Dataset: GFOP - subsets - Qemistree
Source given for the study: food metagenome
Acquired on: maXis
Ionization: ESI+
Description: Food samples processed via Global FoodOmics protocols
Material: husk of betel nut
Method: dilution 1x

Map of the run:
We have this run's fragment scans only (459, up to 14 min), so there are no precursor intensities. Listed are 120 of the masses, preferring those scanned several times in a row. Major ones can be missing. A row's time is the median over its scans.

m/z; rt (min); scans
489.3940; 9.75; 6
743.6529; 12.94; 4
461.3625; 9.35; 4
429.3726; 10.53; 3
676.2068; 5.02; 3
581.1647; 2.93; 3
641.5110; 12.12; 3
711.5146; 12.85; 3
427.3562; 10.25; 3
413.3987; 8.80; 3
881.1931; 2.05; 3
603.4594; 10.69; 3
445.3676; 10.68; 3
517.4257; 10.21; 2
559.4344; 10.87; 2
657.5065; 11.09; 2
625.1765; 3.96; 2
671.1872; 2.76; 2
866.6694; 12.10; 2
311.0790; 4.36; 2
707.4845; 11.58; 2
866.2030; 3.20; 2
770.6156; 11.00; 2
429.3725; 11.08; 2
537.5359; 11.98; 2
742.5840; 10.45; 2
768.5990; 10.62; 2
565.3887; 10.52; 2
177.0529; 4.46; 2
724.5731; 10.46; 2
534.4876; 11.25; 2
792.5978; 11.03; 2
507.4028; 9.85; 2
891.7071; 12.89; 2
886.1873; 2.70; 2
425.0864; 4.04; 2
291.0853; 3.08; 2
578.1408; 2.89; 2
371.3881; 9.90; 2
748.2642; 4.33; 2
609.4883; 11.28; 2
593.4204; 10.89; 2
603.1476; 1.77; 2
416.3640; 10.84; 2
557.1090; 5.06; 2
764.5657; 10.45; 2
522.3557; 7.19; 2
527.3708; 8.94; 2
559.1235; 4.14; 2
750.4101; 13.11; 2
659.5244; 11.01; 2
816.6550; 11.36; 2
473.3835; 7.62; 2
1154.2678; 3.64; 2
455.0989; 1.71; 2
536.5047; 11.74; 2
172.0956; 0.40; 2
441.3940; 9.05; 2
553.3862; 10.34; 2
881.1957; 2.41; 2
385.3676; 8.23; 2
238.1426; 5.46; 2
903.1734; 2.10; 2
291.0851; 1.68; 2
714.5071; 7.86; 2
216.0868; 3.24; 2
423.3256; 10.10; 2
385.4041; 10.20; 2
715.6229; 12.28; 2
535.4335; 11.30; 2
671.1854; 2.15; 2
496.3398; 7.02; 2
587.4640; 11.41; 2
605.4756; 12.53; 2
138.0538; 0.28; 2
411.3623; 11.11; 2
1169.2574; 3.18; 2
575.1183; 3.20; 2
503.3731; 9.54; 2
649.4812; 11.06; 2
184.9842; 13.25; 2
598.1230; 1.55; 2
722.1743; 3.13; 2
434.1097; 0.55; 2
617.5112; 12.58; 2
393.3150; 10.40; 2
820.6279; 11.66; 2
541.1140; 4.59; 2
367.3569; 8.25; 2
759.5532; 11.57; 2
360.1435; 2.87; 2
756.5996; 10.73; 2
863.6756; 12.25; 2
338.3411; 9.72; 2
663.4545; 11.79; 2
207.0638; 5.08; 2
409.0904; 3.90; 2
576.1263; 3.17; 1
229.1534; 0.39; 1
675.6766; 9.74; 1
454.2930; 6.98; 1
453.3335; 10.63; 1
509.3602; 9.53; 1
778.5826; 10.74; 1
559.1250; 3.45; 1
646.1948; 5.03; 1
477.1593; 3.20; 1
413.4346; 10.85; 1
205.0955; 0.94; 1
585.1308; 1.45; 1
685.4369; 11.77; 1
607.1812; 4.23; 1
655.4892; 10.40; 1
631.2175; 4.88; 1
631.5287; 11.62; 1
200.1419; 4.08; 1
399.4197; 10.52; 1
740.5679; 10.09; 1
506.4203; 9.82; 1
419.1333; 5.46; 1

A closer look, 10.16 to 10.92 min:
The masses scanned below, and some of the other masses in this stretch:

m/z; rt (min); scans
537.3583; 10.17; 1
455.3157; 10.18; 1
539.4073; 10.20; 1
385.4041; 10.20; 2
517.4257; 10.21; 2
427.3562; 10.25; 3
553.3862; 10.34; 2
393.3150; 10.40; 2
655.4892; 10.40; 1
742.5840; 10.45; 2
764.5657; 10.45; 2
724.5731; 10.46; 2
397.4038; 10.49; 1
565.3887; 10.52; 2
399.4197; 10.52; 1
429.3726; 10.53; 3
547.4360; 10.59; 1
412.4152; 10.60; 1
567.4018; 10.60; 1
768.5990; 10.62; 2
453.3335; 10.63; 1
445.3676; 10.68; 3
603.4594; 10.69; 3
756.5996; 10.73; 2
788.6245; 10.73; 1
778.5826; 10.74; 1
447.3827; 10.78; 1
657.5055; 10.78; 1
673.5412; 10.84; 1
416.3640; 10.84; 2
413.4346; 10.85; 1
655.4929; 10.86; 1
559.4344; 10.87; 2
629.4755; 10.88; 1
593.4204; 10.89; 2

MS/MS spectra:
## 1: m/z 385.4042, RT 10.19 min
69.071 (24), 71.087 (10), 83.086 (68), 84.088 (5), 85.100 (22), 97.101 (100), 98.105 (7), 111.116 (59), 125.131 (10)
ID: Tentative formulas, best first: C25H53O2+, score 0.76. If right, neutral C25H52O2, [M+H]+. If C25H53O2+: fragments: 125.131 C9H17+, 111.116 C8H15+, 97.101 C7H13+, 85.100 C6H13+, 83.086 C6H11+, 71.087 C5H11+.

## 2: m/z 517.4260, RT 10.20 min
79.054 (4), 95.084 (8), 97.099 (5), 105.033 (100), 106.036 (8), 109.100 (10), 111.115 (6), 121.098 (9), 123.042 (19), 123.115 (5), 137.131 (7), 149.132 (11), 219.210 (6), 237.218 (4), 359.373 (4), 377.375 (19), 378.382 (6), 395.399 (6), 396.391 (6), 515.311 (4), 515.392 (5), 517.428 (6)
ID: Fragments with one fitting formula: 149.132 C11H17+, 111.115 C8H15+.

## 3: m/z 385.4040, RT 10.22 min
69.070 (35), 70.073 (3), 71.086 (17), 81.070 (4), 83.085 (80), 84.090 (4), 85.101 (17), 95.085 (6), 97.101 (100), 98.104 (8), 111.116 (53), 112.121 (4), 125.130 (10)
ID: Tentative formulas, best first: C25H53O2+, score 0.77. If right, neutral C25H52O2, [M+H]+. If C25H53O2+: assigned ions: 125.130 C9H17+, 111.116 C8H15+, 97.101 C7H13+, 95.085 C7H11+, 85.101 C6H13+, 83.085 C6H11+, 71.086 C5H11+, 69.070 C5H9+.

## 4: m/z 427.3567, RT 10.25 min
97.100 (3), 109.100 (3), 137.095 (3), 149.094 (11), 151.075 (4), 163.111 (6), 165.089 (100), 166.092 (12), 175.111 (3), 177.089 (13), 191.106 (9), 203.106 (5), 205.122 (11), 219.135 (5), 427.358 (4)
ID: The ion is C29H47O2+. (p = 0.94).
Fragment ions:
  149.094 C10H13O+
  163.111 C11H15O+
  165.089 C10H13O2+
  177.089 C11H13O2+
  191.106 C12H15O2+
  203.106 C13H15O2+
  205.122 C13H17O2+
  219.135 C14H19O2+
  427.358 C29H47O2+ precursor
Ranked candidates for C29H46O2 [M+H]+:
  48% CC(C)=CCCC(C)=CCCC(C)CCCC1(C)CCc2c(C)c(O)c(C)c(C)c2O1
  52% none of these

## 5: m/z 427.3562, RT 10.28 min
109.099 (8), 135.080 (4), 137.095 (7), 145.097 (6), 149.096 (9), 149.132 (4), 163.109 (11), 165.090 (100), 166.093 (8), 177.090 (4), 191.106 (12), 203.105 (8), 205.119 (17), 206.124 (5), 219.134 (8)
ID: Tentative composition C29H47O2+. Another ion of the same compound would help confirm this. (p = 0.53).
Fragment ions:
  137.095 C9H13O+
  149.096 C10H13O+
  149.132 C11H17+
  163.109 C11H15O+
  165.090 C10H13O2+
  177.090 C11H13O2+
  191.106 C12H15O2+
  203.105 C13H15O2+
  205.119 C13H17O2+
  219.134 C14H19O2+

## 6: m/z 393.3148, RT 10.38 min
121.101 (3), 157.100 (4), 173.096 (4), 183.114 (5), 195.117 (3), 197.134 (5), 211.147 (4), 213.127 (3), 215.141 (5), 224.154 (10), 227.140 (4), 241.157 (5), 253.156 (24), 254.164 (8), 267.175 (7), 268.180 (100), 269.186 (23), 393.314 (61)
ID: Tentative composition C28H41O+. This spectrum alone may not be enough to confirm it. (p = 0.63).
Fragment ions:
  183.114 C14H15+
  215.141 C15H19O+ loss of C13H22
  241.157 C17H21O+ loss of C11H20
  253.156 C18H21O+ loss of C10H20
  267.175 C19H23O+ loss of C9H18
  393.314 C28H41O+ precursor
Ranked candidates for C28H40O [M+H]+:
  22% Ergosta-4,6,8(14),22-tetraen-3-one, CC(C)C(C)C=CC(C)C1CCC2=C3C=CC4=CC(=O)CCC4(C)C3CCC21C
  78% none of these

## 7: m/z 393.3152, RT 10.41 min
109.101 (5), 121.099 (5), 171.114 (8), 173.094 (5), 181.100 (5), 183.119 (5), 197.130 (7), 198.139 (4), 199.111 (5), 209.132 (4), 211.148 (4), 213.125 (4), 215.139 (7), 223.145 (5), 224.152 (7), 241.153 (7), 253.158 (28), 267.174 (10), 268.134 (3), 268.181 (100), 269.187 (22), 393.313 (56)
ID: Tentative composition C28H41O+. This spectrum alone may not be enough to confirm it. (p = 0.53).
Fragment ions:
  109.101 C8H13+
  121.099 C9H13+
  171.114 C13H15+
  173.094 C12H13O+
  181.100 C14H13+
  197.130 C15H17+ loss of C13H24O
  199.111 C14H15O+ loss of C14H26
  209.132 C16H17+ loss of C12H24O
  213.125 C15H17O+ loss of C13H24
  215.139 C15H19O+ loss of C13H22
  223.145 C17H19+ loss of C11H22O
  253.158 C18H21O+ loss of C10H20
  267.174 C19H23O+ loss of C9H18
  393.313 C28H41O+ precursor
Ranked candidates for C28H40O [M+H]+:
  18% Ergosta-4,6,8(14),22-tetraen-3-one, CC(C)C(C)C=CC(C)C1CCC2=C3C=CC4=CC(=O)CCC4(C)C3CCC21C
  82% none of these

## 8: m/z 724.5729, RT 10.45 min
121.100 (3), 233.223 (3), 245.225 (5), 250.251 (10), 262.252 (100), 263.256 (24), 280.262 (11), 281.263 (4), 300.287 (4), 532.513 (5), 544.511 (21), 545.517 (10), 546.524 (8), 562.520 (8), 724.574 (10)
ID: Tentatively the lipid HexCer 36:3;O2 (C42H77NO8, [M+H]+). (p = 0.62).
Fragment ions:
  245.225 C18H29+
  250.251 C17H32N+
  262.252 C18H32N+
  280.262 C18H34NO+
  300.287 C18H38NO2+
  544.511 C36H66NO2+ loss of C6H12O6
  546.524 C36H68NO2+ loss of C6H10O6
  562.520 C36H68NO3+ loss of C6H10O5
  724.574 C42H78NO8+ precursor

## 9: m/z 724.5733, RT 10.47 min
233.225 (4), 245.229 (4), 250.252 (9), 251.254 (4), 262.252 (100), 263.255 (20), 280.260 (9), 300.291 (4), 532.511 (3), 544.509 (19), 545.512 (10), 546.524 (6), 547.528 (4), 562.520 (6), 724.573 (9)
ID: Tentatively the lipid HexCer 36:3;O2 (C42H77NO8, [M+H]+). (p = 0.62).
Fragment ions:
  233.225 C17H29+
  250.252 C17H32N+
  262.252 C18H32N+
  280.260 C18H34NO+
  300.291 C18H38NO2+
  544.509 C36H66NO2+ loss of C6H12O6
  545.512 C33H69O5+ loss of C9H9NO3
  546.524 C36H68NO2+ loss of C6H10O6
  562.520 C36H68NO3+ loss of C6H10O5
  724.573 C42H78NO8+ precursor

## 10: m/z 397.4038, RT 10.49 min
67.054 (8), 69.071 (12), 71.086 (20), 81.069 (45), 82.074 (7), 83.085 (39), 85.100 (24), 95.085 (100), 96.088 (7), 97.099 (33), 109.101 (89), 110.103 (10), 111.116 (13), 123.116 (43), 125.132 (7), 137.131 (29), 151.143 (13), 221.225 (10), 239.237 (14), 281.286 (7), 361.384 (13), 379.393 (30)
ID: The ion is C26H53O2+. (p = 1.00).
Fragment ions:
  67.054 C5H7+
  69.071 C5H9+
  71.086 C5H11+
  81.069 C6H9+
  83.085 C6H11+
  85.100 C6H13+
  95.085 C7H11+
  97.099 C7H13+
  109.101 C8H13+
  111.116 C8H15+
  123.116 C9H15+
  125.132 C9H17+
  137.131 C10H17+
  239.237 C16H31O+ loss of C10H22O
  361.384 C26H49+ loss of 2 H2O
  379.393 C26H51O+ loss of H2O

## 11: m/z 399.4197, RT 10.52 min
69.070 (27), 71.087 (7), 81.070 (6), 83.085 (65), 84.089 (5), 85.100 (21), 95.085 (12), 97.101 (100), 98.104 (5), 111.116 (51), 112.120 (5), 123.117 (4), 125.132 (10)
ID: Ion C26H55O2+, likely [M+H]+ of C26H54O2; structure open. (p = 0.95).
Fragment ions:
  69.070 C5H9+
  81.070 C6H9+
  83.085 C6H11+
  85.100 C6H13+
  95.085 C7H11+
  97.101 C7H13+
  111.116 C8H15+
  125.132 C9H17+
Ranked candidates for C26H54O2 [M+H]+:
  7% hexacosane-1,14-diol, CCCCCCCCCCCCC(O)CCCCCCCCCCCCCO
  6% hexacosane-1,13-diol, CCCCCCCCCCCCCC(O)CCCCCCCCCCCCO
  5% CCCCCCCCCCCCCCC(O)CCCCCCCCCCCO
  4% hexacosane-1,16-diol, CCCCCCCCCCC(O)CCCCCCCCCCCCCCCO
  4% 1,26-Hexacosanediol, OCCCCCCCCCCCCCCCCCCCCCCCCCCO
  74% none of these

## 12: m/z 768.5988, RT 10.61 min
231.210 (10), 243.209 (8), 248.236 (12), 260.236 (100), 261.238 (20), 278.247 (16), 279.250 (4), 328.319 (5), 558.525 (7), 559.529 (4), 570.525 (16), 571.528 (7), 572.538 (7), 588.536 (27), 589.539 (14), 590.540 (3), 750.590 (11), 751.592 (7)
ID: Tentatively the lipid HexCer 38:3;O3 (C44H81NO9, [M+H]+). (p = 0.78).
Fragment ions:
  231.210 C17H27+
  243.209 C18H27+
  248.236 C17H30N+
  260.236 C18H30N+
  278.247 C18H32NO+
  328.319 C20H42NO2+
  558.525 C37H68NO2+
  570.525 C38H68NO2+ loss of C6H14O7
  572.538 C38H70NO2+ loss of C6H12O7
  588.536 C38H70NO3+ loss of C6H12O6
  750.590 C44H80NO8+ loss of H2O

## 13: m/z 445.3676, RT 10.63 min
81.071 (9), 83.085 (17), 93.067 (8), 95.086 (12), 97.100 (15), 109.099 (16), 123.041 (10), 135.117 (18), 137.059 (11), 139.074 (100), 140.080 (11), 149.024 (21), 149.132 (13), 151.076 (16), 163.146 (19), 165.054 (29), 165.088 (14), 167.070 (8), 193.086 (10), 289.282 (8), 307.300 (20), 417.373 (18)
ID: The ion is C29H49O3+. (p = 0.98).
Fragment ions:
  83.085 C6H11+
  95.086 C7H11+
  97.100 C7H13+
  109.099 C8H13+
  135.117 C10H15+
  137.059 C8H9O2+
  139.074 C8H11O2+
  149.024 C8H5O3+
  149.132 C11H17+
  163.146 C12H19+
  165.054 C9H9O3+
  165.088 C10H13O2+
  167.070 C9H11O3+
  193.086 C11H13O3+
  307.300 C21H39O+ loss of C8H10O2
  417.373 C28H49O2+ loss of CO
Ranked candidates for C29H48O3 [M+H]+:
  8% Cc1c(C)c2c(c(C=O)c1O)CCC(C)(CCCC(C)CCCC(C)CCCC(C)C)O2
  4% CC(=CCC1=C(C)C(=O)C2(C)OC2(C)C1=O)CCCC(C)CCCC(C)CCCC(C)C
  88% none of these

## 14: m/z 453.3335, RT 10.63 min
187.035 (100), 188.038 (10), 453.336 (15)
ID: Tentative composition C28H46NaO3+. (p = 0.58).
Ranked candidates for C28H46O3 [M+Na]+:
  11% Cc1c(O)cc2c(c1C=O)OC(C)(CCCC(C)CCCC(C)CCCC(C)C)CC2
  10% Cc1cc(O)c(C=O)c2c1OC(C)(CCCC(C)CCCC(C)CCCC(C)C)CC2
  6% CC(=O)c1c(O)ccc2c1OC(C)(CCCC(C)CCCC(C)CCCC(C)C)CC2
  4% CC(=O)c1cc2c(cc1O)OC(C)(CCCC(C)CCCC(C)CCCC(C)C)CC2
  69% none of these

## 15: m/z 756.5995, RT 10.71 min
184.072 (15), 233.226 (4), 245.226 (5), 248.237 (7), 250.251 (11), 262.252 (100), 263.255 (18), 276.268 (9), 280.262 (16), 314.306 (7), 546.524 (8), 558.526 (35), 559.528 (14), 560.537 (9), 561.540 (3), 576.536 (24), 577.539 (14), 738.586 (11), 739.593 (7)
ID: Ion C43H82NO9+, likely [M+H]+ of C43H81NO9; structure open. (p = 0.97).
Fragment ions:
  233.226 C17H29+
  245.226 C18H29+
  248.237 C17H30N+
  250.251 C17H32N+
  262.252 C18H32N+
  276.268 C19H34N+
  280.262 C18H34NO+
  314.306 C19H40NO2+
  546.524 C36H68NO2+
  558.526 C37H68NO2+ loss of C6H14O7
  560.537 C37H70NO2+ loss of C6H12O7
  576.536 C37H70NO3+ loss of C6H12O6
  738.586 C43H80NO8+ loss of H2O

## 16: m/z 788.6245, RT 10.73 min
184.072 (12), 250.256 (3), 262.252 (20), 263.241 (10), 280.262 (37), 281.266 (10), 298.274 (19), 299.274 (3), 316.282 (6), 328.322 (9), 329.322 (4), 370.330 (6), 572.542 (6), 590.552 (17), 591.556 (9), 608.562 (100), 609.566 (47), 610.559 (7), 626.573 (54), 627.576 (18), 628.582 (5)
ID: Tentatively the lipid HexCer 38:1;O4 (C44H85NO10, [M+H]+). (p = 0.63).
Fragment ions:
  262.252 C18H32N+
  280.262 C18H34NO+
  298.274 C18H36NO2+
  316.282 C18H38NO3+
  328.322 C20H42NO2+
  370.330 C22H44NO3+
  590.552 C38H72NO3+ loss of C6H14O7
  608.562 C38H74NO4+ loss of C6H12O6
  626.573 C38H76NO5+ loss of C6H10O5
  628.582 C38H78NO5+ loss of C6H8O5

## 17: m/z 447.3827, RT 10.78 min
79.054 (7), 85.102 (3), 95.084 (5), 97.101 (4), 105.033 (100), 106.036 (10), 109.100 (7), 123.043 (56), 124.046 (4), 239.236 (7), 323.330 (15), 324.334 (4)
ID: Ion C29H51O3+, likely [M+H]+ of C29H50O3; structure open. (p = 0.82).
Fragment ions:
  79.054 C6H7+
  95.084 C7H11+
  105.033 C7H5O+
  109.100 C8H13+
  123.043 C7H7O2+
  239.236 C16H31O+
  323.330 C22H43O+ loss of C7H8O2
Ranked candidates for C29H50O3 [M+H]+:
  7% O=C(OCCCCCCCCCCCCCCCCCCCCCCO)c1ccccc1 (in silico)
  6% CCCCCCCCCC(O)CCCCCCCCCCCCOC(=O)c1ccccc1 (in silico)
  5% CCCCCCCCCCC(O)CCCCCCCCCCCOC(=O)c1ccccc1 (in silico)
  5% (5-tert-butyl-4-hydroxyoctadecyl) benzoate, CCCCCCCCCCCCCC(C(O)CCCOC(=O)c1ccccc1)C(C)(C)C
  77% none of these

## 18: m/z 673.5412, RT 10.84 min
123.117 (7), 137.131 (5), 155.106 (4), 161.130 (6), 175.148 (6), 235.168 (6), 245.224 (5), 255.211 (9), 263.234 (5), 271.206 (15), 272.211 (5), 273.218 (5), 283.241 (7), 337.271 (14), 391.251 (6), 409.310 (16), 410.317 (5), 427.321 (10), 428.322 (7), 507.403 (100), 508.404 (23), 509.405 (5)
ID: Tentative composition C42H73O6+. (p = 0.55).
Fragment ions:
  123.117 C9H15+
  137.131 C10H17+
  155.106 C9H15O2+
  161.130 C12H17+
  175.148 C13H19+
  235.168 C15H23O2+
  245.224 C18H29+
  255.211 C19H27+
  263.234 C18H31O+
  271.206 C19H27O+
  273.218 C19H29O+
  283.241 C21H31+
  337.271 C21H37O3+
  427.321 C28H43O3+
  507.403 C31H55O5+ loss of C11H18O

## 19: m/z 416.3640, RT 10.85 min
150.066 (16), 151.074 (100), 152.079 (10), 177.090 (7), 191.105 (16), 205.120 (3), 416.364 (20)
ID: Tentative formulas, best first: C26H46N3O+, score 0.58. If right, neutral C26H45N3O, [M+H]+.

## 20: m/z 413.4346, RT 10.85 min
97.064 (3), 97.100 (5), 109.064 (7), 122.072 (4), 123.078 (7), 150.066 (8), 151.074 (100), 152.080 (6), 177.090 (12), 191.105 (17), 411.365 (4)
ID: Tentative formulas, best first: C27H57O2+, score 0.72. If right, neutral C27H56O2, [M+H]+.

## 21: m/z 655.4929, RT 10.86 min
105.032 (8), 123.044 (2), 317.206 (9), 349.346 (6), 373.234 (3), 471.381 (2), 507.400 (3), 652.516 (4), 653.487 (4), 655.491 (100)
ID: Tentative composition C39H68NaO6+.
Fragment ions:
  123.044 C7H7O2+

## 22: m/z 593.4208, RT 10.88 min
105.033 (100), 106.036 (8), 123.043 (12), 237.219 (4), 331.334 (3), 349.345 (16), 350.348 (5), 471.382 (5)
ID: Tentative formulas, best first: C38H57O5+, score 0.35.

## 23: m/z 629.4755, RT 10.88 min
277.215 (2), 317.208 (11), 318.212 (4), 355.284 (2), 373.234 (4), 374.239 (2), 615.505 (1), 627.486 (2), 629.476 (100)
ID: Tentative composition C37H66NaO6+.
Fragment ions:
  277.215 C18H29O2+
  355.284 C21H39O4+
  373.234 C21H34NaO4+
  629.476 C37H66NaO6+ precursor

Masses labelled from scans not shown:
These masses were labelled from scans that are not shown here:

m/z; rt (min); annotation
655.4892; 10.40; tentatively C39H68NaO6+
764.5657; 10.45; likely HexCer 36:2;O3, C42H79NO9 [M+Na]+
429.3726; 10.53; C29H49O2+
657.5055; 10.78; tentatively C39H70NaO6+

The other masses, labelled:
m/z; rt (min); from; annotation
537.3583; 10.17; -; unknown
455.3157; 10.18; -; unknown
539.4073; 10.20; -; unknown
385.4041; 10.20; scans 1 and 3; unknown
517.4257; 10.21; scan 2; unknown
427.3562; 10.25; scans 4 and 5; C29H47O2+
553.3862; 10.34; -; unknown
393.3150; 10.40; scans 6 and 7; tentatively C28H41O+
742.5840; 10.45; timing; probably [M+H]+ of the molecule that gives 764.5657 (likely HexCer 36:2;O3)
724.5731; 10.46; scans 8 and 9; tentatively HexCer 36:3;O2, C42H77NO8 [M+H]+
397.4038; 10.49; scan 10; C26H53O2+
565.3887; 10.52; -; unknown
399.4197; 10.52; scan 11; probably C26H54O2 [M+H]+
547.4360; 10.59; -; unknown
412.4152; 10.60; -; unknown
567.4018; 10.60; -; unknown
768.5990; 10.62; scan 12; tentatively HexCer 38:3;O3, C44H81NO9 [M+H]+
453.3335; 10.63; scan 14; tentatively C28H46NaO3+
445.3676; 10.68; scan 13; C29H49O3+
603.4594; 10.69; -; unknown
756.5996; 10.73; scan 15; probably C43H81NO9 [M+H]+
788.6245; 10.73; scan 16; tentatively HexCer 38:1;O4, C44H85NO10 [M+H]+
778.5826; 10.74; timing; probably [M+Na]+ of the molecule that gives 756.5996 (C43H81NO9)
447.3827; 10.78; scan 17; probably C29H50O3 [M+H]+
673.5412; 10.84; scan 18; tentatively C42H73O6+
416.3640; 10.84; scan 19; unknown
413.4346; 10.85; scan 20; unknown
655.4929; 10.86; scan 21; tentatively C39H68NaO6+
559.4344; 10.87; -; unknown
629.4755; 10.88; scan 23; tentatively C37H66NaO6+
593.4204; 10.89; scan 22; unknown

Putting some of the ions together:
- At 10.45 min, 2 masses probably come from one molecule, likely HexCer 36:2;O3 (C42H79NO9): 764.5657 [M+Na]+ and 742.5840 [M+H]+.
- At 10.73 min, 2 masses probably come from one molecule, C43H81NO9: 756.5996 [M+H]+ and 778.5826 [M+Na]+.